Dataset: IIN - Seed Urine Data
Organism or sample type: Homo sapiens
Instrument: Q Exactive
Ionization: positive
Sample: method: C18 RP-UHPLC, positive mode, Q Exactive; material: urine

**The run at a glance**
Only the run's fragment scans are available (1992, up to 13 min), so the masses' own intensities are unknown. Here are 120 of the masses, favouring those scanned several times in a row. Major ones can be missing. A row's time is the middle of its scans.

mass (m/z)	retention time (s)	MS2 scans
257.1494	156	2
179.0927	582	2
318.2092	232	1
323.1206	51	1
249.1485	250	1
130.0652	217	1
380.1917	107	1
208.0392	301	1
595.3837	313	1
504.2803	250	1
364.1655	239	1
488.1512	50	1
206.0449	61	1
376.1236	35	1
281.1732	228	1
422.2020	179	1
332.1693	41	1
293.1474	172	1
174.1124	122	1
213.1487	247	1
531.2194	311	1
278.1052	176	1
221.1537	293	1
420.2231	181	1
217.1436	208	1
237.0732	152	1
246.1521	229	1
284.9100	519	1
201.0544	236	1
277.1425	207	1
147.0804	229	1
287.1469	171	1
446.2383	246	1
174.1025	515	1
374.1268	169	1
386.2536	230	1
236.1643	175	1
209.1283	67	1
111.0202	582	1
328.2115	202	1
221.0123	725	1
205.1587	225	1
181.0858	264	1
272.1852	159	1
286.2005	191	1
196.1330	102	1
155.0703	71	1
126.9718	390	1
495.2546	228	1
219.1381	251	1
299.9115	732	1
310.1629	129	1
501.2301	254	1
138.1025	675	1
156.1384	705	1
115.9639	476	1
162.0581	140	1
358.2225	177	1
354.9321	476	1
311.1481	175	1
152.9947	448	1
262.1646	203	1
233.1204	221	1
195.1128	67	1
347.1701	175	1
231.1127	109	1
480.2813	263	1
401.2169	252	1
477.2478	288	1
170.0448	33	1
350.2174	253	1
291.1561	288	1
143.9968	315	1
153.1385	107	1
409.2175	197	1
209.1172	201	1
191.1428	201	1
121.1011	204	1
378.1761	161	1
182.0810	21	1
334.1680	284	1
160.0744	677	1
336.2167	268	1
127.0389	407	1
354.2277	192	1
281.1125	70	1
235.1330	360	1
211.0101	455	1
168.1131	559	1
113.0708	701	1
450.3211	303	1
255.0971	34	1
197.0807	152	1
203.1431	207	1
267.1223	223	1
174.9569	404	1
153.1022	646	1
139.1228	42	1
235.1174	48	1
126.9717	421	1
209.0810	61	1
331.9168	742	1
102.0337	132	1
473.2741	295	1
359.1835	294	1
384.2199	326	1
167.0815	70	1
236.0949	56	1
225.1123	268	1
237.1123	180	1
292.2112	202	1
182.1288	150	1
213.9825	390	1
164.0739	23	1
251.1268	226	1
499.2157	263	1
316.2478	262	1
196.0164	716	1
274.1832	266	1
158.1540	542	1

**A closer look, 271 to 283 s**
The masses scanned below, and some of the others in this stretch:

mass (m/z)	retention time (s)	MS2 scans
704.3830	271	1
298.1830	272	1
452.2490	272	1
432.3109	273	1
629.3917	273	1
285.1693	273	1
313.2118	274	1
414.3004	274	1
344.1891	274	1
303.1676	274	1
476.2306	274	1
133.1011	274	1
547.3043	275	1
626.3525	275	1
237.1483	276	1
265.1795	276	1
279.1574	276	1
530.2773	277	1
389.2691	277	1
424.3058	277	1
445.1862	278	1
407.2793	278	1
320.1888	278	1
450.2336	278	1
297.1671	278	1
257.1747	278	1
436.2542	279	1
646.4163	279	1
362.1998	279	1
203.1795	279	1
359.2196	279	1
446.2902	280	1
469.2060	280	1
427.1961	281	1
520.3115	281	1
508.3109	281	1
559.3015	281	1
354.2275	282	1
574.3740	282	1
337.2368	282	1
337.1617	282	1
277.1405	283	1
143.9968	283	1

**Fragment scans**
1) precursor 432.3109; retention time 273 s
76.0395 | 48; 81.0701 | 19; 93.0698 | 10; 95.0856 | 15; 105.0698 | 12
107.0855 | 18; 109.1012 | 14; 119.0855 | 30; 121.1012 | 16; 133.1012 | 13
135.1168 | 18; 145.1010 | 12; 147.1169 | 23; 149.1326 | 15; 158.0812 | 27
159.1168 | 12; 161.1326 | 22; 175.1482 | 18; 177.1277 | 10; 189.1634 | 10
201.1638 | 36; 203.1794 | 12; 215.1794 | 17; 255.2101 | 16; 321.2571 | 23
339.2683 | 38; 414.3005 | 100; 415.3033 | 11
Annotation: Level 2: Glycoursodeoxycholic acid | C26H43NO5 | [M+H-H2O]+ | CC(CCC(=O)NCC(=O)O)C1CCC2C3C(O)CC4CC(O)CCC4(C)C3CCC12C Regioisomers cannot be ruled out by MS2.
Assigned peaks:
  m/z 414.3005 C26H40NO3+ (H2O lost)
  m/z 339.2683 C24H35O+ (C2H7NO3 lost)
  m/z 321.2571 C24H33+
  m/z 215.1794 C16H23+
  m/z 203.1794 C15H23+
  m/z 201.1638 C15H21+
  m/z 189.1634 C14H21+
  m/z 177.1277 C12H17O+
  m/z 175.1482 C13H19+
  m/z 161.1326 C12H17+
  m/z 159.1168 C12H15+
  m/z 158.0812 C7H12NO3+
  m/z 149.1326 C11H17+
  m/z 147.1169 C11H15+
  m/z 145.1010 C11H13+
  m/z 135.1168 C10H15+
  m/z 133.1012 C10H13+
  m/z 121.1012 C9H13+
  m/z 119.0855 C9H11+
  m/z 109.1012 C8H13+
  m/z 107.0855 C8H11+
  m/z 105.0698 C8H9+
  m/z 95.0856 C7H11+
  m/z 93.0698 C7H9+
  m/z 81.0701 C6H9+
  m/z 76.0395 C2H6NO2+

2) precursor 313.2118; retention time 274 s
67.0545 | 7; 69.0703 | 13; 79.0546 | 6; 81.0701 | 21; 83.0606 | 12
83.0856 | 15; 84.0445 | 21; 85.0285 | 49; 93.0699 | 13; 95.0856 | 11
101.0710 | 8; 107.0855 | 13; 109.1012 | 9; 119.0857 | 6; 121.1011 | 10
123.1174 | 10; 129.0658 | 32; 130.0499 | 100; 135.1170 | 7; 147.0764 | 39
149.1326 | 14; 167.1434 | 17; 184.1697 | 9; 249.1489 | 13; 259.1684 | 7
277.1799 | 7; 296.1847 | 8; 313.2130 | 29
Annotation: The ion is C16H29N2O4+.
Assigned peaks:
  m/z 313.2130 C16H29N2O4+ precursor
  m/z 296.1847 C16H26NO4+ (NH3 lost)
  m/z 249.1489 C15H21O3+
  m/z 184.1697 C11H22NO+
  m/z 167.1434 C11H19O+
  m/z 149.1326 C11H17+
  m/z 147.0764 C5H11N2O3+
  m/z 135.1170 C10H15+
  m/z 130.0499 C5H8NO3+
  m/z 129.0658 C5H9N2O2+
  m/z 123.1174 C9H15+
  m/z 121.1011 C9H13+
  m/z 119.0857 C9H11+
  m/z 109.1012 C8H13+
  m/z 107.0855 C8H11+
  m/z 101.0710 C4H9N2O+
  m/z 95.0856 C7H11+
  m/z 93.0699 C7H9+
  m/z 85.0285 C4H5O2+
  m/z 84.0445 C4H6NO+
  m/z 83.0856 C6H11+
  m/z 83.0606 C4H7N2+
  m/z 81.0701 C6H9+
  m/z 79.0546 C6H7+
  m/z 69.0703 C5H9+
  m/z 67.0545 C5H7+

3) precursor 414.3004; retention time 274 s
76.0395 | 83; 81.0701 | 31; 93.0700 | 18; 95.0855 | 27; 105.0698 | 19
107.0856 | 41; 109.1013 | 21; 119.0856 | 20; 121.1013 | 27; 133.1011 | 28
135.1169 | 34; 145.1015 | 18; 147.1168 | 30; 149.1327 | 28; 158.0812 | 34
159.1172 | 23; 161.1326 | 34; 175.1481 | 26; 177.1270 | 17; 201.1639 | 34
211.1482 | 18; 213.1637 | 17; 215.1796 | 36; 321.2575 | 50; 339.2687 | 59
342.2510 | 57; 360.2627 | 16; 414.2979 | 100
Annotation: Elutes with scan 1, and the two masses fit one molecule, C26H43NO5, as [M+H-H2O]+ there and [M+H-2H2O]+ here. That would make the ion C26H40NO3+.
Assigned peaks:
  m/z 414.2979 C26H40NO3+ precursor
  m/z 339.2687 C24H35O+ (C2H5NO2 lost)
  m/z 321.2575 C24H33+ (C2H7NO3 lost)
  m/z 215.1796 C16H23+
  m/z 213.1637 C16H21+
  m/z 211.1482 C16H19+
  m/z 201.1639 C15H21+
  m/z 177.1270 C12H17O+
  m/z 175.1481 C13H19+
  m/z 161.1326 C12H17+
  m/z 159.1172 C12H15+
  m/z 158.0812 C7H12NO3+
  m/z 149.1327 C11H17+
  m/z 147.1168 C11H15+
  m/z 145.1015 C11H13+
  m/z 135.1169 C10H15+
  m/z 133.1011 C10H13+
  m/z 121.1013 C9H13+
  m/z 119.0856 C9H11+
  m/z 109.1013 C8H13+
  m/z 107.0856 C8H11+
  m/z 105.0698 C8H9+
  m/z 95.0855 C7H11+
  m/z 93.0700 C7H9+
  m/z 81.0701 C6H9+
  m/z 76.0395 C2H6NO2+

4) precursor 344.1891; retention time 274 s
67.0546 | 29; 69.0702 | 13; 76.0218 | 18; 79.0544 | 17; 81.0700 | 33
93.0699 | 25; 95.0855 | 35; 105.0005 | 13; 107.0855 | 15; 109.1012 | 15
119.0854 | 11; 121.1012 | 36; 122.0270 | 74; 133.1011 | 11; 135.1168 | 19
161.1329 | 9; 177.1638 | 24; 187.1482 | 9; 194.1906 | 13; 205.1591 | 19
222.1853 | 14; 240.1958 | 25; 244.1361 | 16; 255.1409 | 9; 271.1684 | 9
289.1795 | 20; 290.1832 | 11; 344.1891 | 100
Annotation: The ion is C17H30NO4S+. Class: Carboxylic acids and derivatives.
Assigned peaks:
  m/z 344.1891 C17H30NO4S+ precursor
  m/z 255.1409 C14H23O2S+ (C3H7NO2 lost)
  m/z 244.1361 C12H22NO2S+
  m/z 240.1958 C14H26NO2+
  m/z 222.1853 C14H24NO+
  m/z 205.1591 C14H21O+
  m/z 194.1906 C13H24N+
  m/z 187.1482 C14H19+
  m/z 177.1638 C13H21+
  m/z 161.1329 C12H17+
  m/z 135.1168 C10H15+
  m/z 133.1011 C10H13+
  m/z 122.0270 C3H8NO2S+
  m/z 121.1012 C9H13+
  m/z 119.0854 C9H11+
  m/z 109.1012 C8H13+
  m/z 107.0855 C8H11+
  m/z 105.0005 C3H5O2S+
  m/z 95.0855 C7H11+
  m/z 93.0699 C7H9+
  m/z 81.0700 C6H9+
  m/z 79.0544 C6H7+
  m/z 76.0218 C2H6NS+
  m/z 69.0702 C5H9+
  m/z 67.0546 C5H7+

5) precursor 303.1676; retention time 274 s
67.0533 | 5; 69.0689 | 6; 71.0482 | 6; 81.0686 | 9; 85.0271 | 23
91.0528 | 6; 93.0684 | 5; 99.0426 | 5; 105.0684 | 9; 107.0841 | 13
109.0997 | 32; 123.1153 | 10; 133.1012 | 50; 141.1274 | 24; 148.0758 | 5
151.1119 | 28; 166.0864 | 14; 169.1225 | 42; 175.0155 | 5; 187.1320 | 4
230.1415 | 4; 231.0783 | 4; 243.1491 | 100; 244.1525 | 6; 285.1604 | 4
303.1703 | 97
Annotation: Small ions: 169.1225 C10H17O2+, 151.1119 C10H15O+, 141.1274 C9H17O+, 133.1012 C10H13+. Formula: undetermined. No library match.

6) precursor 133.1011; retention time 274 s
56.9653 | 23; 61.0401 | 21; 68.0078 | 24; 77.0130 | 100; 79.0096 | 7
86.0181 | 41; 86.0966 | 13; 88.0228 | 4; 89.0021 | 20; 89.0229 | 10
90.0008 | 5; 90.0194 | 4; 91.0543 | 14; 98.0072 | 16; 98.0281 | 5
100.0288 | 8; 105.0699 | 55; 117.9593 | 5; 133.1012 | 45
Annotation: Losses from the precursor: C2H4 to 105.0699, C3H6 to 91.0543. Small ions: 105.0699 C8H9+, 91.0543 C7H7+. Formula: undetermined. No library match.

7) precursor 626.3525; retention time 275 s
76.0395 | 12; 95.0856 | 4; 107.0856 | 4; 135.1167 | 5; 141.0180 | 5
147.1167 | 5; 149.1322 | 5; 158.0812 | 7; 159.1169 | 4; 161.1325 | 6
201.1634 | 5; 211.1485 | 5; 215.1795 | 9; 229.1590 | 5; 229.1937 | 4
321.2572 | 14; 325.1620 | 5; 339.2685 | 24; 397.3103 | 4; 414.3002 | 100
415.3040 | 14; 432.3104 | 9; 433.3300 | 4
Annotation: Ion C32H52NO11+, likely [M+H]+ of C32H51NO11; structure open. Class: Steroids and steroid derivatives.
Assigned peaks:
  m/z 433.3300 C27H45O4+
  m/z 432.3104 C26H42NO4+
  m/z 414.3002 C26H40NO3+
  m/z 397.3103 C27H41O2+
  m/z 339.2685 C24H35O+
  m/z 321.2572 C24H33+
  m/z 229.1590 C16H21O+
  m/z 215.1795 C16H23+
  m/z 211.1485 C16H19+
  m/z 201.1634 C15H21+
  m/z 161.1325 C12H17+
  m/z 159.1169 C12H15+
  m/z 158.0812 C7H12NO3+
  m/z 149.1322 C11H17+
  m/z 147.1167 C11H15+
  m/z 141.0180 C6H5O4+
  m/z 135.1167 C10H15+
  m/z 107.0856 C8H11+
  m/z 95.0856 C7H11+
  m/z 76.0395 C2H6NO2+
Possible structures for C32H51NO11 [M+H]+ (probability):
  Glycochenodeoxycholic acid 3-glucuronide, CC(CCC(=O)NCC(=O)O)C1CCC2C3C(O)CC4CC(OC5OC(C(=O)O)C(O)C(O)C5O)CCC4(C)C3CCC12C: 0.17
  CC(CCC(=O)NCC(=O)O)C1CCC2C3CCC4CC(OC5OC(C(=O)O)C(O)C(O)C5O)CCC4(C)C3CC(O)C12C (in silico): 0.12
  something else: 0.71

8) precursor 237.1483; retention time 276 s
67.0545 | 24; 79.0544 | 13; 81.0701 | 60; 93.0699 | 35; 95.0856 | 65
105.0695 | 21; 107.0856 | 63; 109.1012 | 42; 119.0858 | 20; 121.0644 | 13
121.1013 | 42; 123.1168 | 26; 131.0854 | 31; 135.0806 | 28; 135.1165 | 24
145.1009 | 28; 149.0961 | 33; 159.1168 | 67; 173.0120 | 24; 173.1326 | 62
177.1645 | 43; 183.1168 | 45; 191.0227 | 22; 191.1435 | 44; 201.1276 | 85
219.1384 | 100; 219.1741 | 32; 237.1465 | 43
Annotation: The ion is C14H21O3+.
Assigned peaks:
  m/z 237.1465 C14H21O3+ precursor
  m/z 219.1384 C14H19O2+ (H2O lost)
  m/z 201.1276 C14H17O+ (2 H2O lost)
  m/z 191.1435 C13H19O+ (CH2O2 lost)
  m/z 183.1168 C14H15+ (3 H2O lost)
  m/z 173.1326 C13H17+ (CH2O2 + H2O lost)
  m/z 159.1168 C12H15+ (C2H6O3 lost)
  m/z 149.0961 C10H13O+ (C4H8O2 lost)
  m/z 145.1009 C11H13+ (C3H8O3 lost)
  m/z 135.1165 C10H15+
  m/z 135.0806 C9H11O+
  m/z 131.0854 C10H11+
  m/z 123.1168 C9H15+
  m/z 121.1013 C9H13+
  m/z 121.0644 C8H9O+
  m/z 119.0858 C9H11+
  m/z 109.1012 C8H13+
  m/z 107.0856 C8H11+
  m/z 105.0695 C8H9+
  m/z 95.0856 C7H11+
  m/z 93.0699 C7H9+
  m/z 81.0701 C6H9+
  m/z 79.0544 C6H7+
  m/z 67.0545 C5H7+

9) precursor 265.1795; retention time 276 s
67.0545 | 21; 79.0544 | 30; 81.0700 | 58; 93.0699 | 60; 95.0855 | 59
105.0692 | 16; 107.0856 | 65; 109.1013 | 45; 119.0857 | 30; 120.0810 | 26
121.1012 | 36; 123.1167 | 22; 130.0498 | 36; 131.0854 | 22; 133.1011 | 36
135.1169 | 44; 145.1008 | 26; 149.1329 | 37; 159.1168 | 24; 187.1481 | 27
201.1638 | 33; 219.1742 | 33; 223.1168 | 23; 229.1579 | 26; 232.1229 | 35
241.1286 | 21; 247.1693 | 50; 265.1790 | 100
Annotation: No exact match. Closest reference: 12,15-dihydroxy-7-methyl-8-oxabicyclo[11.3.0]hexadeca-2,10-dien-9-one, CC1CCCC=CC2CC(O)CC2C(O)C=CC(=O)O1 ([M+H-H2O]+ 263.1642), shifted by +2.0157 (+H2). That gives C16H25O3+. Reads as two more hydrogens (a reduced form). The scaffold is a hypothesis.
Assigned peaks:
  m/z 265.1790 C16H25O3+ precursor
  m/z 247.1693 C16H23O2+ (H2O lost)
  m/z 229.1579 C16H21O+ (2 H2O lost)
  m/z 219.1742 C15H23O+ (CH2O2 lost)
  m/z 201.1638 C15H21+ (CH2O2 + H2O lost)
  m/z 187.1481 C14H19+ (C2H6O3 lost)
  m/z 159.1168 C12H15+
  m/z 149.1329 C11H17+
  m/z 145.1008 C11H13+
  m/z 135.1169 C10H15+
  m/z 133.1011 C10H13+
  m/z 131.0854 C10H11+
  m/z 123.1167 C9H15+
  m/z 121.1012 C9H13+
  m/z 119.0857 C9H11+
  m/z 109.1013 C8H13+
  m/z 107.0856 C8H11+
  m/z 105.0692 C8H9+
  m/z 95.0855 C7H11+
  m/z 93.0699 C7H9+
  m/z 81.0700 C6H9+
  m/z 79.0544 C6H7+
  m/z 67.0545 C5H7+

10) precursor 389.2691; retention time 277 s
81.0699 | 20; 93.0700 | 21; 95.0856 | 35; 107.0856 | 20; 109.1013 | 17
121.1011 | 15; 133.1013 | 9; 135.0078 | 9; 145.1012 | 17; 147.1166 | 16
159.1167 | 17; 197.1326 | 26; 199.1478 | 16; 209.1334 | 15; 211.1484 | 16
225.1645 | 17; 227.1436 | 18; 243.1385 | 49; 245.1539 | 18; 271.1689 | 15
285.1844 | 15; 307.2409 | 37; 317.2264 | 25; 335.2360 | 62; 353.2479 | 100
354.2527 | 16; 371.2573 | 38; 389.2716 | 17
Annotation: The ion is C24H37O4+.
Assigned peaks:
  m/z 389.2716 C24H37O4+ precursor
  m/z 371.2573 C24H35O3+ (H2O lost)
  m/z 353.2479 C24H33O2+ (2 H2O lost)
  m/z 335.2360 C24H31O+ (3 H2O lost)
  m/z 317.2264 C24H29+
  m/z 307.2409 C23H31+
  m/z 285.1844 C19H25O2+
  m/z 271.1689 C18H23O2+
  m/z 245.1539 C16H21O2+
  m/z 243.1385 C16H19O2+
  m/z 227.1436 C16H19O+
  m/z 225.1645 C17H21+
  m/z 211.1484 C16H19+
  m/z 209.1334 C16H17+
  m/z 199.1478 C15H19+
  m/z 197.1326 C15H17+
  m/z 159.1167 C12H15+
  m/z 147.1166 C11H15+
  m/z 145.1012 C11H13+
  m/z 133.1013 C10H13+
  m/z 121.1011 C9H13+
  m/z 109.1013 C8H13+
  m/z 107.0856 C8H11+
  m/z 95.0856 C7H11+
  m/z 93.0700 C7H9+
  m/z 81.0699 C6H9+

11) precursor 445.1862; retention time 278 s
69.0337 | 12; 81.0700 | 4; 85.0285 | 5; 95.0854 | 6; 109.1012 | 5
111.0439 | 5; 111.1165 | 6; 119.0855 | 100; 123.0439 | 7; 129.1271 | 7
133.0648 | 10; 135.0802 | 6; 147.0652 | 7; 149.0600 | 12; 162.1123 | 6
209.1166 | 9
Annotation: Ion C24H29O8+, likely [M+H]+ of C24H28O8; structure open.
Assigned peaks:
  m/z 209.1166 C12H17O3+
  m/z 149.0600 C9H9O2+
  m/z 147.0652 C6H11O4+
  m/z 135.0802 C9H11O+
  m/z 133.0648 C9H9O+
  m/z 129.1271 C8H17O+
  m/z 123.0439 C7H7O2+
  m/z 119.0855 C9H11+
  m/z 111.1165 C8H15+
  m/z 111.0439 C6H7O2+
  m/z 109.1012 C8H13+
  m/z 95.0854 C7H11+
  m/z 85.0285 C4H5O2+
  m/z 81.0700 C6H9+
  m/z 69.0337 C4H5O+

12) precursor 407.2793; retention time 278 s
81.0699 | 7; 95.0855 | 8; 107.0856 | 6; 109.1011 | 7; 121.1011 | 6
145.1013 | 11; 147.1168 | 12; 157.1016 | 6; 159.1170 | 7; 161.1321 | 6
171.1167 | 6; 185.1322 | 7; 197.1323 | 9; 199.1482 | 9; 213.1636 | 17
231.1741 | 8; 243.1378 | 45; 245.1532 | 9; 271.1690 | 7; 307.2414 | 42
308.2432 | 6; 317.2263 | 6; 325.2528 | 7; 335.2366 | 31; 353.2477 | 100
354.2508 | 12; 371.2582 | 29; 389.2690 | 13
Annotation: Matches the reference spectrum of 3-alpha-7-beta-12-keto. Formula C24H38O5, ion [M+H]+, structure O=C1CC2C(C(O)CC3CC(O)CCC32C)C2CCC(C(C)CCC(=O)O)C12C.
Assigned peaks:
  m/z 389.2690 C24H37O4+ (H2O lost)
  m/z 371.2582 C24H35O3+ (2 H2O lost)
  m/z 353.2477 C24H33O2+ (3 H2O lost)
  m/z 335.2366 C24H31O+
  m/z 325.2528 C23H33O+
  m/z 317.2263 C24H29+
  m/z 307.2414 C23H31+
  m/z 245.1532 C16H21O2+
  m/z 231.1741 C16H23O+
  m/z 213.1636 C16H21+
  m/z 199.1482 C15H19+
  m/z 197.1323 C15H17+
  m/z 185.1322 C14H17+
  m/z 171.1167 C13H15+
  m/z 161.1321 C12H17+
  m/z 159.1170 C12H15+
  m/z 157.1016 C12H13+
  m/z 147.1168 C11H15+
  m/z 145.1013 C11H13+
  m/z 121.1011 C9H13+
  m/z 109.1011 C8H13+
  m/z 107.0856 C8H11+
  m/z 95.0855 C7H11+
  m/z 81.0699 C6H9+

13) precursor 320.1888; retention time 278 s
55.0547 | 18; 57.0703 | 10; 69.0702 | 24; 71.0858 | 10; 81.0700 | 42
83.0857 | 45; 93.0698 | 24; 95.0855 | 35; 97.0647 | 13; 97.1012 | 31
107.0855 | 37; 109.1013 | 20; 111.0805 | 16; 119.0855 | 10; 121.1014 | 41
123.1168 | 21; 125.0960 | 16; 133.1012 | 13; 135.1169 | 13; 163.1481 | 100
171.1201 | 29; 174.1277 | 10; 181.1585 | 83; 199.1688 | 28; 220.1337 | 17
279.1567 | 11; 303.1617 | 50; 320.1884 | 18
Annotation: Ion C15H30NO4S+, likely [M+H]+ of C15H29NO4S; structure open. Class: Carboxylic acids and derivatives.
Assigned peaks:
  m/z 320.1884 C15H30NO4S+ precursor
  m/z 303.1617 C15H27O4S+ (NH3 lost)
  m/z 220.1337 C13H18NO2+
  m/z 199.1688 C12H23O2+
  m/z 181.1585 C12H21O+
  m/z 174.1277 C12H16N+
  m/z 171.1201 C10H19S+
  m/z 163.1481 C12H19+
  m/z 135.1169 C10H15+
  m/z 133.1012 C10H13+
  m/z 125.0960 C8H13O+
  m/z 123.1168 C9H15+
  m/z 121.1014 C9H13+
  m/z 119.0855 C9H11+
  m/z 111.0805 C7H11O+
  m/z 109.1013 C8H13+
  m/z 107.0855 C8H11+
  m/z 97.1012 C7H13+
  m/z 97.0647 C6H9O+
  m/z 95.0855 C7H11+
  m/z 93.0698 C7H9+
  m/z 83.0857 C6H11+
  m/z 81.0700 C6H9+
  m/z 71.0858 C5H11+
  m/z 69.0702 C5H9+
  m/z 57.0703 C4H9+
  m/z 55.0547 C4H7+
Possible structures for C15H29NO4S [M+H]+ (probability):
  CCCCCCCCCC(CC(=O)O)SCC(N)C(=O)O (in silico): 0.18
  something else: 0.82

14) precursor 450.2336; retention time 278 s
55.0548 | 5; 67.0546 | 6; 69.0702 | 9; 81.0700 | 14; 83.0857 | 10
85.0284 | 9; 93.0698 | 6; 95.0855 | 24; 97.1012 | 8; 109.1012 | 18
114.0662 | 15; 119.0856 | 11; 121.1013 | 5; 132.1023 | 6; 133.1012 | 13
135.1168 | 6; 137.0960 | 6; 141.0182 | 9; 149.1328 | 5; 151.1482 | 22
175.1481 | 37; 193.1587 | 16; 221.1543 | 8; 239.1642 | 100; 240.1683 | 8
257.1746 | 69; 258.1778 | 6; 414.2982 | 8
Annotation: Ranked ion formulas (unconfirmed): C20H36NO10+, score 0.81. Under C20H36NO10+: fragment formulas: 257.1746 C14H25O4+, 239.1642 C14H23O3+, 221.1543 C14H21O2+, 193.1587 C13H21O+, 175.1481 C13H19+, 151.1482 C11H19+, 149.1328 C11H17+, 141.0182 C6H5O4+, 137.0960 C9H13O+, 135.1168 C10H15+, 133.1012 C10H13+, 121.1013 C9H13+, 119.0856 C9H11+, 109.1012 C8H13+, 97.1012 C7H13+, 95.0855 C7H11+, 93.0698 C7H9+, 85.0284 C4H5O2+, 83.0857 C6H11+, 81.0700 C6H9+, 69.0702 C5H9+, 67.0546 C5H7+, 55.0548 C4H7+. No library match.

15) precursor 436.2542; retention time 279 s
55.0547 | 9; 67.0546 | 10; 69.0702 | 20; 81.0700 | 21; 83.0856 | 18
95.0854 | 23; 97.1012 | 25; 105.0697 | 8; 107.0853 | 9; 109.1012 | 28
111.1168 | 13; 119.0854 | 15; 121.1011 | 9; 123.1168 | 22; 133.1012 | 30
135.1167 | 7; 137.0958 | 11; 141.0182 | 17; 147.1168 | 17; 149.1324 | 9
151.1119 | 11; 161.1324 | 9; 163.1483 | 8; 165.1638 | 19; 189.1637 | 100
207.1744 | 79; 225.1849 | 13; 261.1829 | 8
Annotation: Ion C20H38NO9+, likely [M+NH4]+ of C20H34O9; structure open.
Assigned peaks:
  m/z 225.1849 C14H25O2+
  m/z 207.1744 C14H23O+
  m/z 189.1637 C14H21+
  m/z 165.1638 C12H21+
  m/z 163.1483 C12H19+
  m/z 161.1324 C12H17+
  m/z 151.1119 C10H15O+
  m/z 149.1324 C11H17+
  m/z 147.1168 C11H15+
  m/z 141.0182 C6H5O4+
  m/z 137.0958 C9H13O+
  m/z 135.1167 C10H15+
  m/z 133.1012 C10H13+
  m/z 123.1168 C9H15+
  m/z 121.1011 C9H13+
  m/z 119.0854 C9H11+
  m/z 111.1168 C8H15+
  m/z 109.1012 C8H13+
  m/z 107.0853 C8H11+
  m/z 105.0697 C8H9+
  m/z 97.1012 C7H13+
  m/z 95.0854 C7H11+
  m/z 83.0856 C6H11+
  m/z 81.0700 C6H9+
  m/z 69.0702 C5H9+
  m/z 67.0546 C5H7+
  m/z 55.0547 C4H7+

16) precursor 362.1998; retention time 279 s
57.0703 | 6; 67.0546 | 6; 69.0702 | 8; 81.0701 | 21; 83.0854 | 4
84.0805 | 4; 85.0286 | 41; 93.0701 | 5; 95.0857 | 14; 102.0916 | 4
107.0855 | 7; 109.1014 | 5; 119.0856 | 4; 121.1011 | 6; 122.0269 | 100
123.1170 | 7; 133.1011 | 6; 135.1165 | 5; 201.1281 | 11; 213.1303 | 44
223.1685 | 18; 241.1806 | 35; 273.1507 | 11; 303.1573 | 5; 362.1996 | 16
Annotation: Ion C17H32NO5S+, likely [M+H]+ of C17H31NO5S; structure open. Class: Carboxylic acids and derivatives.
Assigned peaks:
  m/z 362.1996 C17H32NO5S+ precursor
  m/z 241.1806 C14H25O3+
  m/z 223.1685 C14H23O2+
  m/z 213.1303 C12H21OS+
  m/z 201.1281 C14H17O+
  m/z 135.1165 C10H15+
  m/z 133.1011 C10H13+
  m/z 123.1170 C9H15+
  m/z 122.0269 C3H8NO2S+
  m/z 121.1011 C9H13+
  m/z 119.0856 C9H11+
  m/z 109.1014 C8H13+
  m/z 107.0855 C8H11+
  m/z 102.0916 C5H12NO+
  m/z 95.0857 C7H11+
  m/z 93.0701 C7H9+
  m/z 85.0286 C4H5O2+
  m/z 84.0805 C5H10N+
  m/z 83.0854 C6H11+
  m/z 81.0701 C6H9+
  m/z 69.0702 C5H9+
  m/z 67.0546 C5H7+
  m/z 57.0703 C4H9+

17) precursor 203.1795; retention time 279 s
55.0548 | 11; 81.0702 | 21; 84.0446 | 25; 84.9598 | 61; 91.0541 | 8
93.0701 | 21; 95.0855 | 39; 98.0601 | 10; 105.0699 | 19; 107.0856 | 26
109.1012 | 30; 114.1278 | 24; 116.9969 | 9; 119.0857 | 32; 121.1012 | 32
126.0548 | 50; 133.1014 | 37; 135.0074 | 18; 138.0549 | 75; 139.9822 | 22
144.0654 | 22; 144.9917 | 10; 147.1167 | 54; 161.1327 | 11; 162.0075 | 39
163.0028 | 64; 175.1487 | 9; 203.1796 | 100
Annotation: The ion is C15H23+.

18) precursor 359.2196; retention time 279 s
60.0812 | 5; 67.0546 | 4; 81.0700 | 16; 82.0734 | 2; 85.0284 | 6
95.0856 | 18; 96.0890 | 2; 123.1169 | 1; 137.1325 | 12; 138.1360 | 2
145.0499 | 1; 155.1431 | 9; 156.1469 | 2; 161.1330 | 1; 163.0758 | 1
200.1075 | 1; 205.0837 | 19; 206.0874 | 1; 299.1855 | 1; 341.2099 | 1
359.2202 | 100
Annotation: Ion C20H32NaO4+, likely [M+Na]+ of C20H32O4; structure open. This ion alone may not settle the call.
Assigned peaks:
  m/z 359.2202 C20H32NaO4+ precursor
  m/z 341.2099 C20H30NaO3+ (H2O lost)
  m/z 205.0837 C10H14NaO3+
  m/z 163.0758 C10H11O2+
  m/z 161.1330 C12H17+
  m/z 155.1431 C10H19O+
  m/z 145.0499 C6H9O4+
  m/z 137.1325 C10H17+
  m/z 123.1169 C9H15+
  m/z 95.0856 C7H11+
  m/z 85.0284 C4H5O2+
  m/z 81.0700 C6H9+
  m/z 67.0546 C5H7+

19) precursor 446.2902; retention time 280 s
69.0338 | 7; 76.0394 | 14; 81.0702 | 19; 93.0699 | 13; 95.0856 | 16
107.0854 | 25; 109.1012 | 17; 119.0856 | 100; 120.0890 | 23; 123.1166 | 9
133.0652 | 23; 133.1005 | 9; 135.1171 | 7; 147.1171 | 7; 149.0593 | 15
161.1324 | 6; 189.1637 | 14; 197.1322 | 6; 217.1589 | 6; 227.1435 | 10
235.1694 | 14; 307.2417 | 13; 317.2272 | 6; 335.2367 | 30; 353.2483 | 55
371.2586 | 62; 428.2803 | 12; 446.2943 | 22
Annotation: The ion is C26H40NO5+. Class: Steroids and steroid derivatives.
Assigned peaks:
  m/z 446.2943 C26H40NO5+ precursor
  m/z 428.2803 C26H38NO4+ (H2O lost)
  m/z 371.2586 C24H35O3+ (C2H5NO2 lost)
  m/z 353.2483 C24H33O2+ (C2H7NO3 lost)
  m/z 335.2367 C24H31O+
  m/z 317.2272 C24H29+
  m/z 307.2417 C23H31+
  m/z 235.1694 C15H23O2+
  m/z 227.1435 C16H19O+
  m/z 217.1589 C15H21O+
  m/z 197.1322 C15H17+
  m/z 189.1637 C14H21+
  m/z 161.1324 C12H17+
  m/z 149.0593 C9H9O2+
  m/z 147.1171 C11H15+
  m/z 135.1171 C10H15+
  m/z 133.1005 C10H13+
  m/z 133.0652 C9H9O+
  m/z 123.1166 C9H15+
  m/z 119.0856 C9H11+
  m/z 109.1012 C8H13+
  m/z 107.0854 C8H11+
  m/z 95.0856 C7H11+
  m/z 93.0699 C7H9+
  m/z 81.0702 C6H9+
  m/z 76.0394 C2H6NO2+
  m/z 69.0338 C4H5O+

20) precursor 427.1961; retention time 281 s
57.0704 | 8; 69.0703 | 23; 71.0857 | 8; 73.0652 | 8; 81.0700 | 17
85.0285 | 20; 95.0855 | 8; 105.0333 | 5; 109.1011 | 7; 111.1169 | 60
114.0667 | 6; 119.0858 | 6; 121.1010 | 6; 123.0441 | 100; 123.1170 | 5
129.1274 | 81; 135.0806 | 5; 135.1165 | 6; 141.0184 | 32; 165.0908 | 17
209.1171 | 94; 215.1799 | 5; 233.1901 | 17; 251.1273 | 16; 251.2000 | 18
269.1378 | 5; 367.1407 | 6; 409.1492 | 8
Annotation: Ion C21H31O9+, likely [M+H]+ of C21H30O9; structure open.
Assigned peaks:
  m/z 269.1378 C14H21O5+
  m/z 251.2000 C16H27O2+
  m/z 251.1273 C14H19O4+
  m/z 233.1901 C16H25O+
  m/z 215.1799 C16H23+
  m/z 209.1171 C12H17O3+
  m/z 165.0908 C10H13O2+
  m/z 141.0184 C6H5O4+
  m/z 135.1165 C10H15+
  m/z 135.0806 C9H11O+
  m/z 129.1274 C8H17O+
  m/z 123.1170 C9H15+
  m/z 123.0441 C7H7O2+
  m/z 121.1010 C9H13+
  m/z 119.0858 C9H11+
  m/z 111.1169 C8H15+
  m/z 109.1011 C8H13+
  m/z 105.0333 C7H5O+
  m/z 95.0855 C7H11+
  m/z 85.0285 C4H5O2+
  m/z 81.0700 C6H9+
  m/z 73.0652 C4H9O+
  m/z 71.0857 C5H11+
  m/z 69.0703 C5H9+
  m/z 57.0704 C4H9+

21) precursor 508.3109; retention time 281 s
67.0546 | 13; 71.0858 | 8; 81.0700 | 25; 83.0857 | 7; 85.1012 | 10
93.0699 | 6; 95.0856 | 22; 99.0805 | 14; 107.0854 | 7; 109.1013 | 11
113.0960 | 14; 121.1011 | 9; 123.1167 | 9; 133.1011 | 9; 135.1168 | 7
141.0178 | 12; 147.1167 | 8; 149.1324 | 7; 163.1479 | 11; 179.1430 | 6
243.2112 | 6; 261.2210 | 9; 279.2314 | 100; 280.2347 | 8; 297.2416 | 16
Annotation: Ion C24H46NO10+, likely [M+NH4]+ of C24H42O10; structure open. This scan alone may not settle the call.
Assigned peaks:
  m/z 297.2416 C18H33O3+
  m/z 279.2314 C18H31O2+
  m/z 261.2210 C18H29O+
  m/z 243.2112 C18H27+
  m/z 179.1430 C12H19O+
  m/z 163.1479 C12H19+
  m/z 149.1324 C11H17+
  m/z 147.1167 C11H15+
  m/z 141.0178 C6H5O4+
  m/z 135.1168 C10H15+
  m/z 133.1011 C10H13+
  m/z 123.1167 C9H15+
  m/z 121.1011 C9H13+
  m/z 113.0960 C7H13O+
  m/z 109.1013 C8H13+
  m/z 107.0854 C8H11+
  m/z 99.0805 C6H11O+
  m/z 95.0856 C7H11+
  m/z 93.0699 C7H9+
  m/z 85.1012 C6H13+
  m/z 83.0857 C6H11+
  m/z 81.0700 C6H9+
  m/z 71.0858 C5H11+
  m/z 67.0546 C5H7+
Possible structures for C24H42O10 [M+NH4]+ (probability):
  12-Hydroxy-13-O-glucuronoside-octadec-9Z-enoate, CCCCCC(O)C(CC=CCCCCCCCC(=O)O)OC1OC(C(=O)O)C(O)C(O)C1O: 0.08
  12-O-Glucuronoside-13-hydroxyoctadec-9Z-enoate, CCCCCC(OC1OC(C(=O)O)C(O)C(O)C1O)C(O)CC=CCCCCCCCC(=O)O: 0.08
  9-Hydroxy-10-O-glucuronoside-12Z-octadecenoate, CCCCCC=CCC(OC1OC(C(=O)O)C(O)C(O)C1O)C(O)CCCCCCCC(=O)O: 0.04
  10-Hydroxy-octadec-12Z-enoate-9-glucuronide, CCCCCC=CCC(O)C(CCCCCCCC(=O)O)OC1OC(C(=O)O)C(O)C(O)C1O: 0.03
  something else: 0.77

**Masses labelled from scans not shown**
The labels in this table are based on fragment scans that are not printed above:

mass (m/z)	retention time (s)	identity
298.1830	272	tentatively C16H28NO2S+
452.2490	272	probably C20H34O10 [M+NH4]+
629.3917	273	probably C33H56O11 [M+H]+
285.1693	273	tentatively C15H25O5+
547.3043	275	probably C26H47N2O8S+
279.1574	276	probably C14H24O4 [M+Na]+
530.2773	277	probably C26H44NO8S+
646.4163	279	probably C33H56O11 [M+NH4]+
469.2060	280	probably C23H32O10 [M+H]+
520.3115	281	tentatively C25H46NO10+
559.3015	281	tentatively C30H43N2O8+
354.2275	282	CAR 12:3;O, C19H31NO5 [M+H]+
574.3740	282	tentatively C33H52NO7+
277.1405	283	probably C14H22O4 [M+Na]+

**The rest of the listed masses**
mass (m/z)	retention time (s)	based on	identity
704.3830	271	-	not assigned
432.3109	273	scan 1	putatively Glycoursodeoxycholic acid, C26H43NO5 [M+H-H2O]+
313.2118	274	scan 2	C16H29N2O4+
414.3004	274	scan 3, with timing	probably [M+H-2H2O]+ of the molecule that gives 432.3109 (putatively Glycoursodeoxycholic acid)
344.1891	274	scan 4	C17H30NO4S+
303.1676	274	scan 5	not assigned
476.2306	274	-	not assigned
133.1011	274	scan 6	not assigned
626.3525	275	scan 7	probably C32H51NO11 [M+H]+
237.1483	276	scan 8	C14H21O3+
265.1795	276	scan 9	C16H25O3+
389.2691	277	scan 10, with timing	probably [M+H-H2O]+ of the molecule that gives 407.2793 (putatively 3-alpha-7-beta-12-keto)
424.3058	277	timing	probably [M+NH4]+ of the molecule that gives 407.2793 (putatively 3-alpha-7-beta-12-keto)
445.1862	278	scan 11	probably C24H28O8 [M+H]+
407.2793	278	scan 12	putatively 3-alpha-7-beta-12-keto, C24H38O5 [M+H]+
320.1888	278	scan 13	probably C15H29NO4S [M+H]+
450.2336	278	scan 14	not assigned
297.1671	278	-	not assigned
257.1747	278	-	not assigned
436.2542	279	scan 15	probably C20H34O9 [M+NH4]+
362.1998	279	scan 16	probably C17H31NO5S [M+H]+
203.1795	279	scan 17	probably C15H23+
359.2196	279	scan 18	probably C20H32O4 [M+Na]+
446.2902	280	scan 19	C26H40NO5+
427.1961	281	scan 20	probably C21H30O9 [M+H]+
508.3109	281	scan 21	probably C24H42O10 [M+NH4]+
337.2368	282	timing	probably [M+H]+ of the molecule that gives 359.2196 (C20H32O4)
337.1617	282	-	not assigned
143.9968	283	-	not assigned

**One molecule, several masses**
- At 273 s, 2 masses probably come from one molecule, putatively Glycoursodeoxycholic acid (C26H43NO5): 432.3109 [M+H-H2O]+ and 414.3004 [M+H-2H2O]+.
- At 278 s, 3 masses probably come from one molecule, putatively 3-alpha-7-beta-12-keto (C24H38O5): 407.2793 [M+H]+, 424.3058 [M+NH4]+ and 389.2691 [M+H-H2O]+.
- At 279 s, 2 masses probably come from one molecule, C20H32O4: 359.2196 [M+Na]+ and 337.2368 [M+H]+.